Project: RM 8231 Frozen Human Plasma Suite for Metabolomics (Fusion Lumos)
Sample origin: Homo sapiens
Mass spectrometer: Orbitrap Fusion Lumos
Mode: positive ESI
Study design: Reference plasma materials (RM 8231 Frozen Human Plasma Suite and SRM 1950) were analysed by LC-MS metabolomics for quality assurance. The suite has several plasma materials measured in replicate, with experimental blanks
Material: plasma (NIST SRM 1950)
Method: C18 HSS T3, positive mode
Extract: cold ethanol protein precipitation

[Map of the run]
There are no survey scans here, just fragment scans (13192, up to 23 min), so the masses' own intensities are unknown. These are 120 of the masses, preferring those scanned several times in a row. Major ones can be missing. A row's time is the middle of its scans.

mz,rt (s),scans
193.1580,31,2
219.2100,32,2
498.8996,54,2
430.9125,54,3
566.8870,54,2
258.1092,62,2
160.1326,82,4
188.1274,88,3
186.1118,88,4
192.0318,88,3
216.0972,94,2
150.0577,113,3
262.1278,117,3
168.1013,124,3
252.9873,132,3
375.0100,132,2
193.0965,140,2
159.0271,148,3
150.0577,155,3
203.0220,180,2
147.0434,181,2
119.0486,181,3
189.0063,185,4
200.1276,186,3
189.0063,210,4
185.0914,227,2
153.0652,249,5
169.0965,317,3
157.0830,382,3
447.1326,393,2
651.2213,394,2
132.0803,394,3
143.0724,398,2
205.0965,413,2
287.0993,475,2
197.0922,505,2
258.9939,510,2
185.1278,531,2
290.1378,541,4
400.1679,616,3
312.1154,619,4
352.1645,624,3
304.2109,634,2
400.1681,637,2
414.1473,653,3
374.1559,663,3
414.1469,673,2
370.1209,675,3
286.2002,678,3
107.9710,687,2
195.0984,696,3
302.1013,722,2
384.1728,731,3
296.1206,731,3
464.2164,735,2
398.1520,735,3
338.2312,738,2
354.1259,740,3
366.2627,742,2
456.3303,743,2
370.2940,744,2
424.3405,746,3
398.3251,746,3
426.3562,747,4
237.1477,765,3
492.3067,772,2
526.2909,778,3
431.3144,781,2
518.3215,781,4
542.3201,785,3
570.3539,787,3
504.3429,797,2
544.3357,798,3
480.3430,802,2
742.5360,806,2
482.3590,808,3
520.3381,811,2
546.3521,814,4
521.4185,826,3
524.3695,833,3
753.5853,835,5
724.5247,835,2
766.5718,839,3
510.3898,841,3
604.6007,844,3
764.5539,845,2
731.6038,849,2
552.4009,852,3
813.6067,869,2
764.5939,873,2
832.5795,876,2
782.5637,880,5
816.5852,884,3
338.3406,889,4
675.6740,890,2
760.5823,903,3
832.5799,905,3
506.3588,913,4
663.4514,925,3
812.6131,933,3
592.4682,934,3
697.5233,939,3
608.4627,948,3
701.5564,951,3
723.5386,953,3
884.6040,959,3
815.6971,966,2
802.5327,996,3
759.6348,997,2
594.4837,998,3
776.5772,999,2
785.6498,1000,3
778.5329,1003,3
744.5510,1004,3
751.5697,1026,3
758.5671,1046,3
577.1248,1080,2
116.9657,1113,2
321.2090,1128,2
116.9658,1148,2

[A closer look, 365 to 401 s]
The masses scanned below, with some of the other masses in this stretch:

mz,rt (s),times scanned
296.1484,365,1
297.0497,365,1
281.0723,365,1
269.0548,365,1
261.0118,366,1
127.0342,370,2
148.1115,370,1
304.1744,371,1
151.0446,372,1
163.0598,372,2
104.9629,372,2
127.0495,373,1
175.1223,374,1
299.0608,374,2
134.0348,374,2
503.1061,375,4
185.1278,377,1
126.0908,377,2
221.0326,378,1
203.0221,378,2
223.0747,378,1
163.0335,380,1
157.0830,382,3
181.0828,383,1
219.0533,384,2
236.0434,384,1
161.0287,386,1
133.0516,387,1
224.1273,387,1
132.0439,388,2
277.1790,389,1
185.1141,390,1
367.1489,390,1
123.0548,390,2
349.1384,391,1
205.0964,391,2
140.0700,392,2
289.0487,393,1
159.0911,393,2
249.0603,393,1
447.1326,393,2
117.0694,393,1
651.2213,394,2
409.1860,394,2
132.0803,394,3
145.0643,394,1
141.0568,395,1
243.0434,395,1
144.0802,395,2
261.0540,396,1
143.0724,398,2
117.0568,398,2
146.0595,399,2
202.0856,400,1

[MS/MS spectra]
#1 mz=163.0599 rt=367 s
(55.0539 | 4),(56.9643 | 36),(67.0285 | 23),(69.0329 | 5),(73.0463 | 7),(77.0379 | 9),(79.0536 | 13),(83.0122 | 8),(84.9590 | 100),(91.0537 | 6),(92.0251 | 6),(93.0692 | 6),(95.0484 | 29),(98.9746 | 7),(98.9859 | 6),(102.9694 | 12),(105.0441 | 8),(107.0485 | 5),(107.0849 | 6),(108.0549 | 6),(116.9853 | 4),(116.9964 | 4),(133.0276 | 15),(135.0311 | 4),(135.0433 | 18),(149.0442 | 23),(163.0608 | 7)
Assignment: Ion formula probably C6H11O5+. Some main peaks are unassigned, so the spectrum may be mixed.

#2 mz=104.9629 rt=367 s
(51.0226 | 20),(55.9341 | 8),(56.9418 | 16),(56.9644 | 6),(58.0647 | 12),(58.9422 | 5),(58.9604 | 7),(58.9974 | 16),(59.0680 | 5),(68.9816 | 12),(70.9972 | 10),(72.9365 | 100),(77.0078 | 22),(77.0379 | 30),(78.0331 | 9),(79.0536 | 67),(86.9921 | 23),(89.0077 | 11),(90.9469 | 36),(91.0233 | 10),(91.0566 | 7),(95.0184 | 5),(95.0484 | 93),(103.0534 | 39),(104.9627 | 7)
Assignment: Losses from the precursor: CH4O to 72.9365.

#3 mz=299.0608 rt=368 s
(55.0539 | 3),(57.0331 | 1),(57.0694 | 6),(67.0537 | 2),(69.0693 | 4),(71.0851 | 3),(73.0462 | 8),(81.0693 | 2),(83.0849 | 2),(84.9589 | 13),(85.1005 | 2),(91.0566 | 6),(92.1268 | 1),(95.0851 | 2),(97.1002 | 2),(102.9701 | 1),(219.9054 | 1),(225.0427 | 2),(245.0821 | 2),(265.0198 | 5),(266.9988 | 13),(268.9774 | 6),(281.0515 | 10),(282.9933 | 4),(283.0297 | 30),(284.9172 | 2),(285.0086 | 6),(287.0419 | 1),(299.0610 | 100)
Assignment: By mass alone: 97.1002 C7H13+, 95.0851 C7H11+, 85.1005 C6H13+, 83.0849 C6H11+, 81.0693 C6H9+, 71.0851 C5H11+, 69.0693 C5H9+, 67.0537 C5H7+, 57.0694 C4H9+, 55.0539 C4H7+.

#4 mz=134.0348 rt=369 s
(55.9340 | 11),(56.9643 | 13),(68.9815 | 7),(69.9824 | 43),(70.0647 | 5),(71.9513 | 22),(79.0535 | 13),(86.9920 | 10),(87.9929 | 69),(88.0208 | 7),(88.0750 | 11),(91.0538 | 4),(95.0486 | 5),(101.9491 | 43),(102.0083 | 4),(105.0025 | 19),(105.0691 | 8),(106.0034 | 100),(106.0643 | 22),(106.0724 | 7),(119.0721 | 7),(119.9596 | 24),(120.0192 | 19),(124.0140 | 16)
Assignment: Losses from the precursor: C2H4 to 106.0034, C2H6O to 87.9929. By mass alone: 79.0535 C6H7+.

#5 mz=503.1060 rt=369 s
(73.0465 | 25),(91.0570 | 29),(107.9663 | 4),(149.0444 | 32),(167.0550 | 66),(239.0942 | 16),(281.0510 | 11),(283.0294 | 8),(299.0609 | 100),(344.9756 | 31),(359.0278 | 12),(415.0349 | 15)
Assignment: By mass alone: 167.0550 C6H7N4O2+, 149.0444 C6H5N4O+.

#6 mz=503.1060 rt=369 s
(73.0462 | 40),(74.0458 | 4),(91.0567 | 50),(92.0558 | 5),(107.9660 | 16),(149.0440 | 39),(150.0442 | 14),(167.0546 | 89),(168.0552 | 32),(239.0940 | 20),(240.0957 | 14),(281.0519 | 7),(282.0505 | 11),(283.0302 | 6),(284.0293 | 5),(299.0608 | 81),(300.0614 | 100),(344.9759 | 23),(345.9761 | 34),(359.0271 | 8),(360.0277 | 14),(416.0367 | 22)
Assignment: Likely siloxane background ion.

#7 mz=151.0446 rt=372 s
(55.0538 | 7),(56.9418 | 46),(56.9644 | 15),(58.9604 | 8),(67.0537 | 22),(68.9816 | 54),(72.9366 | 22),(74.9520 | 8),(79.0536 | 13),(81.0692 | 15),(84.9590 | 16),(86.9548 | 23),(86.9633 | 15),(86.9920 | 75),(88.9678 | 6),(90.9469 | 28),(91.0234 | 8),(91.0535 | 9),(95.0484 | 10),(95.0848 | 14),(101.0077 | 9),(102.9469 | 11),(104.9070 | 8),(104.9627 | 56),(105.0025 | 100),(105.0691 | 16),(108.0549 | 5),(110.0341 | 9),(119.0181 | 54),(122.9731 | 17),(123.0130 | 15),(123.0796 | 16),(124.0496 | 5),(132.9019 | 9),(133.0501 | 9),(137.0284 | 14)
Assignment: Losses from the precursor: C2H4 to 123.0130, CH4O to 119.0181, C2H6O to 105.0025. By mass alone: 105.0691 C8H9+, 91.0535 C7H7+, 79.0536 C6H7+.

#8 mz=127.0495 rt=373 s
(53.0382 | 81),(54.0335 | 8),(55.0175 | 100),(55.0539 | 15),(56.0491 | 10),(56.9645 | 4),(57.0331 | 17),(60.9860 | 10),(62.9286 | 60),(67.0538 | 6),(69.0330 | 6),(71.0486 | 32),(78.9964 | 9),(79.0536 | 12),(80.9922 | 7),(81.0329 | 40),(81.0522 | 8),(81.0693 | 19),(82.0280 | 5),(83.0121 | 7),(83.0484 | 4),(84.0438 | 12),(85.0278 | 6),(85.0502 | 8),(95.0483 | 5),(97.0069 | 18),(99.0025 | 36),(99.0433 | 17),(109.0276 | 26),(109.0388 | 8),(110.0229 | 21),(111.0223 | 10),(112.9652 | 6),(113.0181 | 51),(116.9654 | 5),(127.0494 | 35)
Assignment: Composition C5H7N2O2+; not identified further.

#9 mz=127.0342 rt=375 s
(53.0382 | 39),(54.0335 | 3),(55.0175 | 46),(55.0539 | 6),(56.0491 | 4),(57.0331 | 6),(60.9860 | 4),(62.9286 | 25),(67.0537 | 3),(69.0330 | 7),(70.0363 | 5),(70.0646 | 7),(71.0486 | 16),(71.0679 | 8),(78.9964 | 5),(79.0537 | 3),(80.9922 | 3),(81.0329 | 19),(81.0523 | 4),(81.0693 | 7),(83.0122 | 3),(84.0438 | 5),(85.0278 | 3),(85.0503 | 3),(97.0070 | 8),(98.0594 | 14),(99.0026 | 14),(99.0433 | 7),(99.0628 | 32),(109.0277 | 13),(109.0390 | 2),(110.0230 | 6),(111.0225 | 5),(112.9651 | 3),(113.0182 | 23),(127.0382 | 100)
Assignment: Losses from the precursor: C2H4 to 99.0026. By mass alone: 71.0486 C4H7O+.

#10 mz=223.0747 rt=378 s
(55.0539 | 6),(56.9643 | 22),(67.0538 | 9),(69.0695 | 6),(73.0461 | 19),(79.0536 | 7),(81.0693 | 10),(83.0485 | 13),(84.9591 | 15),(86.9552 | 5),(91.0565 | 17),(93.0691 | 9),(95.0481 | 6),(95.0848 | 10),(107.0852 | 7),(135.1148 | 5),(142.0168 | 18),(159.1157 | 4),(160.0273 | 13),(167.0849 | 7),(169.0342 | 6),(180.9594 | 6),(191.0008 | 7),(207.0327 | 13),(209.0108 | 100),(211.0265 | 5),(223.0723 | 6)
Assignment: By mass alone: 167.0849 C13H11+, 83.0485 C5H7O+, 81.0693 C6H9+, 69.0695 C5H9+, 67.0538 C5H7+, 55.0539 C4H7+.

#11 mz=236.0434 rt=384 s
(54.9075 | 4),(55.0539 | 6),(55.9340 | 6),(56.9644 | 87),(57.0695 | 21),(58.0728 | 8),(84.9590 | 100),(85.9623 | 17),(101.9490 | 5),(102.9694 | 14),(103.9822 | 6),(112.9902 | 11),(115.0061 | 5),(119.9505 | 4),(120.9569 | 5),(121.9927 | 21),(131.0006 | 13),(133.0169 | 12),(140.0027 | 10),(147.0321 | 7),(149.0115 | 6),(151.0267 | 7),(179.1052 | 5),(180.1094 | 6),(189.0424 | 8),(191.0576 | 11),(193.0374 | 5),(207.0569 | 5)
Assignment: By mass alone: 57.0695 C4H9+, 55.0539 C4H7+.

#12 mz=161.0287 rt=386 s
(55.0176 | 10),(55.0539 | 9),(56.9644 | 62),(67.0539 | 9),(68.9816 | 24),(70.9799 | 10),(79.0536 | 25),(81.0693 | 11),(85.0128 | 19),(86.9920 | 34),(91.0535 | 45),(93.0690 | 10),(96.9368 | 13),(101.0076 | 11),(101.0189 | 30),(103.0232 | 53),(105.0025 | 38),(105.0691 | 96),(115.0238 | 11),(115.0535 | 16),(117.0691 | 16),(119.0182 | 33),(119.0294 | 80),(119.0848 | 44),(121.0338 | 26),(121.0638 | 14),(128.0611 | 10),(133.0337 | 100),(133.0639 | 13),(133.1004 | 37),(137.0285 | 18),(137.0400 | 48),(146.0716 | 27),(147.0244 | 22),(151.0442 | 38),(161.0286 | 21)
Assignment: Losses from the precursor: CO to 133.0337, C2H2O to 119.0182, CH2O2 to 115.0238, C2H4O2 to 101.0076. By mass alone: 115.0535 C9H7+.

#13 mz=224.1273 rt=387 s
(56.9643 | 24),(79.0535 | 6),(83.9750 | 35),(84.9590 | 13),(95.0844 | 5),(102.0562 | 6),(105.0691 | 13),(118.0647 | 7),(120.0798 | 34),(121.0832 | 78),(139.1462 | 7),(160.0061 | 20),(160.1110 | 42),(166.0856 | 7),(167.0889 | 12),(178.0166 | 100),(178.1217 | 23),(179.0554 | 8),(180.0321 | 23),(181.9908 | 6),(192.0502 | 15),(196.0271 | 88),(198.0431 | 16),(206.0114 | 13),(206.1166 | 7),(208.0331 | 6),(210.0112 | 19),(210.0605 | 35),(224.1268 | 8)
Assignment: Composition C12H18NO3+; not identified further. Some main peaks are unassigned, so the spectrum may be mixed.

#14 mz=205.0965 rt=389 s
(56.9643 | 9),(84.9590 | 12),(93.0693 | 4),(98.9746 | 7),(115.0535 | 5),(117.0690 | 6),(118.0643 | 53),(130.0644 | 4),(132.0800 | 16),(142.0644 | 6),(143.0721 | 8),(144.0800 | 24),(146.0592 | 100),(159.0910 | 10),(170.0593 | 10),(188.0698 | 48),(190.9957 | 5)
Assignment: [M+H]+, C11H12N2O2, NC(Cc1c[nH]c2ccccc12)C(=O)O, Tryptophan [level 2].
Peaks:
m/z 115.0535 C9H7+
m/z 117.0690 C9H9+
m/z 118.0643 C8H8N+ from *c1c[nH]c2ccccc12
m/z 130.0644 C9H8N+ indolylmethyl (quinolinium)
m/z 132.0800 C9H10N+ from *Cc1c[nH]c2ccccc12
m/z 142.0644 C10H8N+
m/z 144.0800 C10H10N+
m/z 146.0592 C9H8NO+
m/z 159.0910 C10H11N2+ tryptophan immonium
m/z 170.0593 C11H8NO+
m/z 188.0698 C11H10NO2+

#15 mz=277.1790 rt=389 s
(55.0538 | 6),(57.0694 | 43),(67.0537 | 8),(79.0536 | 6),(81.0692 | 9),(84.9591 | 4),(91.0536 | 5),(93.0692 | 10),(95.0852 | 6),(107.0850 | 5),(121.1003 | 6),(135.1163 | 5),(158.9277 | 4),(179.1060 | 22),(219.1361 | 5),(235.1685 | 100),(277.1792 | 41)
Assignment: Composition C17H25O3+; not identified further.
Peaks:
m/z 55.0538 C4H7+
m/z 57.0694 C4H9+
m/z 67.0537 C5H7+
m/z 79.0536 C6H7+
m/z 81.0692 C6H9+
m/z 91.0536 C7H7+
m/z 93.0692 C7H9+
m/z 95.0852 C7H11+
m/z 107.0850 C8H11+
m/z 121.1003 C9H13+
m/z 135.1163 C10H15+
m/z 179.1060 C11H15O2+
m/z 219.1361 C14H19O2+
m/z 235.1685 C15H23O2+
m/z 277.1792 precursor

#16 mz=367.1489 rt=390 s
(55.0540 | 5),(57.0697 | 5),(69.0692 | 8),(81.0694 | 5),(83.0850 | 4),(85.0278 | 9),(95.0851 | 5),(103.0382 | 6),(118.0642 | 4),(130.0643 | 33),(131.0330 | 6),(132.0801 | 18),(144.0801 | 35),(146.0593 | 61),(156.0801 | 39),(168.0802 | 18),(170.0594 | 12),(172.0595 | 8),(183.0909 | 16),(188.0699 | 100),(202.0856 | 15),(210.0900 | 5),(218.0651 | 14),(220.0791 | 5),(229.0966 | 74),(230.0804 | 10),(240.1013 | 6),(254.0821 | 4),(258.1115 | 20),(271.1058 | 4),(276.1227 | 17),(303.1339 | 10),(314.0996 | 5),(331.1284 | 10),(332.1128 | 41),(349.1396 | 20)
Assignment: [M+H]+ of C17H22N2O7; best candidate, uncertain: 1-beta-D-Glucopyranosyl-L-tryptophan, NC(Cc1cn(C2OC(CO)C(O)C(O)C2O)c2ccccc12)C(=O)O. Class: Nucleoside and nucleotide analogues.
Peaks:
m/z 55.0540 C4H7+
m/z 57.0697 C4H9+
m/z 69.0692 C5H9+
m/z 81.0694 C6H9+
m/z 83.0850 C6H11+
m/z 85.0278 C4H5O2+
m/z 95.0851 C7H11+
m/z 103.0382 C4H7O3+
m/z 118.0642 C8H8N+
m/z 130.0643 C9H8N+
m/z 131.0330 C5H7O4+
m/z 132.0801 C9H10N+
m/z 144.0801 C10H10N+
m/z 146.0593 C9H8NO+
m/z 156.0801 C11H10N+
m/z 168.0802 C12H10N+
m/z 170.0594 C11H8NO+
m/z 172.0595 C7H10NO4+
m/z 183.0909 C12H11N2+
m/z 188.0699 C11H10NO2+
m/z 202.0856 C12H12NO2+
m/z 210.0900 C14H12NO+
m/z 218.0651 C8H12NO6+
m/z 220.0791 C8H14NO6+
m/z 229.0966 C13H13N2O2+
m/z 230.0804 C13H12NO3+
m/z 258.1115 C15H16NO3+
m/z 271.1058 C15H15N2O3+
m/z 314.0996 C17H16NO5+
Structure candidates for C17H22N2O7 [M+H]+, most likely first:
0.70 1-beta-D-Glucopyranosyl-L-tryptophan, NC(Cc1cn(C2OC(CO)C(O)C(O)C2O)c2ccccc12)C(=O)O
0.09 Tryptophan 2-C-mannoside, NC(Cc1c(C2OC(CO)C(O)C(O)C2O)[nH]c2ccccc12)C(=O)O
0.21 something else

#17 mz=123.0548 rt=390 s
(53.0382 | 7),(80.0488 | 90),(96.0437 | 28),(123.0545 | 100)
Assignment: [M+H]+ of Nicotinamide (C6H6N2O); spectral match. c1ccncc1C(N)=O No standard was run, so an isomer is possible. (Organoheterocyclic compounds > Pyridines and derivatives).
Peaks:
m/z 53.0382 C4H5+
m/z 80.0488 C5H6N+
m/z 96.0437 C5H6NO+
m/z 123.0545 precursor

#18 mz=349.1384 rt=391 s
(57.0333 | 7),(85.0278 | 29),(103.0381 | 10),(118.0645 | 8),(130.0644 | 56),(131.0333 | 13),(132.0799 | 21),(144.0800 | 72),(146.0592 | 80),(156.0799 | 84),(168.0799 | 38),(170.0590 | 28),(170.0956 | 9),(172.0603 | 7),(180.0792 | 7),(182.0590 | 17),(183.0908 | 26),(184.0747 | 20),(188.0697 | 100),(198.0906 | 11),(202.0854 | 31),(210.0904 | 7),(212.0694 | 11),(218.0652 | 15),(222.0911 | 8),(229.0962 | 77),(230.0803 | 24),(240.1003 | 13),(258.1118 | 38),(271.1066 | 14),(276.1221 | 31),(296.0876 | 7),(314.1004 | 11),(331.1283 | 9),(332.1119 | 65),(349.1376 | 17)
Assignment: Elutes with scan 16, and together they fit one molecule, C17H22N2O7, as [M+H]+ there and [M+H-H2O]+ here. That would make the ion C17H21N2O6+.
Peaks:
m/z 57.0333 C3H5O+
m/z 85.0278 C4H5O2+
m/z 103.0381 C4H7O3+
m/z 118.0645 C8H8N+
m/z 130.0644 C9H8N+
m/z 131.0333 C5H7O4+
m/z 132.0799 C9H10N+
m/z 144.0800 C10H10N+
m/z 146.0592 C9H8NO+
m/z 156.0799 C11H10N+
m/z 168.0799 C12H10N+
m/z 170.0590 C11H8NO+
m/z 170.0956 C12H12N+
m/z 180.0792 C13H10N+
m/z 182.0590 C12H8NO+
m/z 183.0908 C12H11N2+
m/z 184.0747 C12H10NO+
m/z 188.0697 C11H10NO2+
m/z 198.0906 C13H12NO+
m/z 202.0854 C12H12NO2+
m/z 210.0904 C14H12NO+
m/z 212.0694 C13H10NO2+
m/z 218.0652 C8H12NO6+
m/z 229.0962 C13H13N2O2+
m/z 230.0803 C13H12NO3+
m/z 240.1003 C15H14NO2+
m/z 271.1066 C15H15N2O3+
m/z 276.1221 C15H18NO4+
m/z 314.1004 C17H16NO5+
m/z 349.1376 precursor

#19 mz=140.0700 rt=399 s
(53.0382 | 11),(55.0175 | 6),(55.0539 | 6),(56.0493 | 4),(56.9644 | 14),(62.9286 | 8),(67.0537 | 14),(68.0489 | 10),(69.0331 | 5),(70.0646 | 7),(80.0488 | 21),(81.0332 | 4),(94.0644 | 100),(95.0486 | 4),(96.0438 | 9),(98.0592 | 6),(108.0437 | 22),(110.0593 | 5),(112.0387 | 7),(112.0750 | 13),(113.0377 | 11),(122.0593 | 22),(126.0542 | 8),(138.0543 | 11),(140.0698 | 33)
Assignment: Composition C7H10NO2+; not identified further.
Peaks:
m/z 53.0382 C4H5+
m/z 55.0175 C3H3O+
m/z 55.0539 C4H7+
m/z 56.0493 C3H6N+
m/z 67.0537 C5H7+
m/z 68.0489 C4H6N+
m/z 69.0331 C4H5O+
m/z 70.0646 C4H8N+
m/z 80.0488 C5H6N+
m/z 81.0332 C5H5O+
m/z 94.0644 C6H8N+
m/z 95.0486 C6H7O+
m/z 96.0438 C5H6NO+
m/z 98.0592 C5H8NO+
m/z 108.0437 C6H6NO+
m/z 110.0593 C6H8NO+
m/z 112.0387 C5H6NO2+
m/z 112.0750 C6H10NO+
m/z 122.0593 C7H8NO+
m/z 126.0542 C6H8NO2+
m/z 140.0698 precursor

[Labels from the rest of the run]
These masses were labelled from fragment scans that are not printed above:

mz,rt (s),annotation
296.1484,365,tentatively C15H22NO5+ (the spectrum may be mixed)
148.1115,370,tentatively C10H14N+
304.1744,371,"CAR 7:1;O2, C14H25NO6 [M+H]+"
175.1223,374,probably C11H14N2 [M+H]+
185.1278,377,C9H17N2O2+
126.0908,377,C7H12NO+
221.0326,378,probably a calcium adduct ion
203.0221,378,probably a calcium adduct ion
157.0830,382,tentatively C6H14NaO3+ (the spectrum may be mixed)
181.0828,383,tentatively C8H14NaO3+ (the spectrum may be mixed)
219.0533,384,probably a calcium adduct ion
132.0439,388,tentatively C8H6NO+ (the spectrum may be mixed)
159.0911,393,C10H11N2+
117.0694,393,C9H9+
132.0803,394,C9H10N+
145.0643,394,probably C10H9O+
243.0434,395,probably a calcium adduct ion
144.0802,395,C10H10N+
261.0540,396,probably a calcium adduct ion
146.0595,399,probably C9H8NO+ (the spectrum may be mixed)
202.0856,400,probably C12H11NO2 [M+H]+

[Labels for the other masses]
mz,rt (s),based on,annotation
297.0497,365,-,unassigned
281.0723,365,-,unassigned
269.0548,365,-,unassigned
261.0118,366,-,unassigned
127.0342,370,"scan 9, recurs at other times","unassigned (perhaps background, or a peak's tail)"
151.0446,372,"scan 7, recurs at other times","unassigned (perhaps background, or a peak's tail)"
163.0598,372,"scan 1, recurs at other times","tentatively C6H11O5+ (the spectrum may be mixed) (perhaps background, or a peak's tail)"
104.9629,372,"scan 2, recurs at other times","unassigned (perhaps background, or a peak's tail)"
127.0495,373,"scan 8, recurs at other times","probably C5H7N2O2+ (perhaps background, or a peak's tail)"
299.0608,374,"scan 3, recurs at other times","unassigned (perhaps background, or a peak's tail)"
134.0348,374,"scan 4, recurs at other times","unassigned (perhaps background, or a peak's tail)"
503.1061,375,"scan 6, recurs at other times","probably a siloxane background ion (perhaps background, or a peak's tail)"
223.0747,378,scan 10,unassigned
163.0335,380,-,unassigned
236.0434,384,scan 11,unassigned
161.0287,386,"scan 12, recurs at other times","unassigned (perhaps background, or a peak's tail)"
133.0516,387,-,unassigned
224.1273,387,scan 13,probably C12H18NO3+ (the spectrum may be mixed)
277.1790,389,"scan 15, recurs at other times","C17H25O3+ (perhaps background, or a peak's tail)"
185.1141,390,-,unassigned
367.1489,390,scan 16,"tentatively 1-beta-D-Glucopyranosyl-L-tryptophan, C17H22N2O7 [M+H]+"
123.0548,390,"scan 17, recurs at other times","putatively Nicotinamide, C6H6N2O [M+H]+ (perhaps background, or a peak's tail)"
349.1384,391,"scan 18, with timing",probably [M+H-H2O]+ of the molecule that gives 367.1489 (tentatively 1-beta-D-Glucopyranosyl-L-tryptophan)
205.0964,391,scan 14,"putatively Tryptophan, C11H12N2O2 [M+H]+"
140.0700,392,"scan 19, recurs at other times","C7H10NO2+ (perhaps background, or a peak's tail)"
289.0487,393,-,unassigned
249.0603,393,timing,probably [M+2Na-H]+ of the molecule that gives 205.0964 (putatively Tryptophan)
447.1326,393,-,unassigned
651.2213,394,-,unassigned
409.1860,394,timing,probably [2M+H]+ of the molecule that gives 205.0964 (putatively Tryptophan)
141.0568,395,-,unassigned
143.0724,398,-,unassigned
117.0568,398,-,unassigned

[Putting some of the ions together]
- At 390 s, 2 masses probably come from one molecule, tentatively 1-beta-D-Glucopyranosyl-L-tryptophan (C17H22N2O7): 367.1489 [M+H]+ and 349.1384 [M+H-H2O]+.
- At 391 s, 3 masses probably come from one molecule, putatively Tryptophan (C11H12N2O2): 205.0964 [M+H]+, 249.0603 [M+2Na-H]+ and 409.1860 [2M+H]+.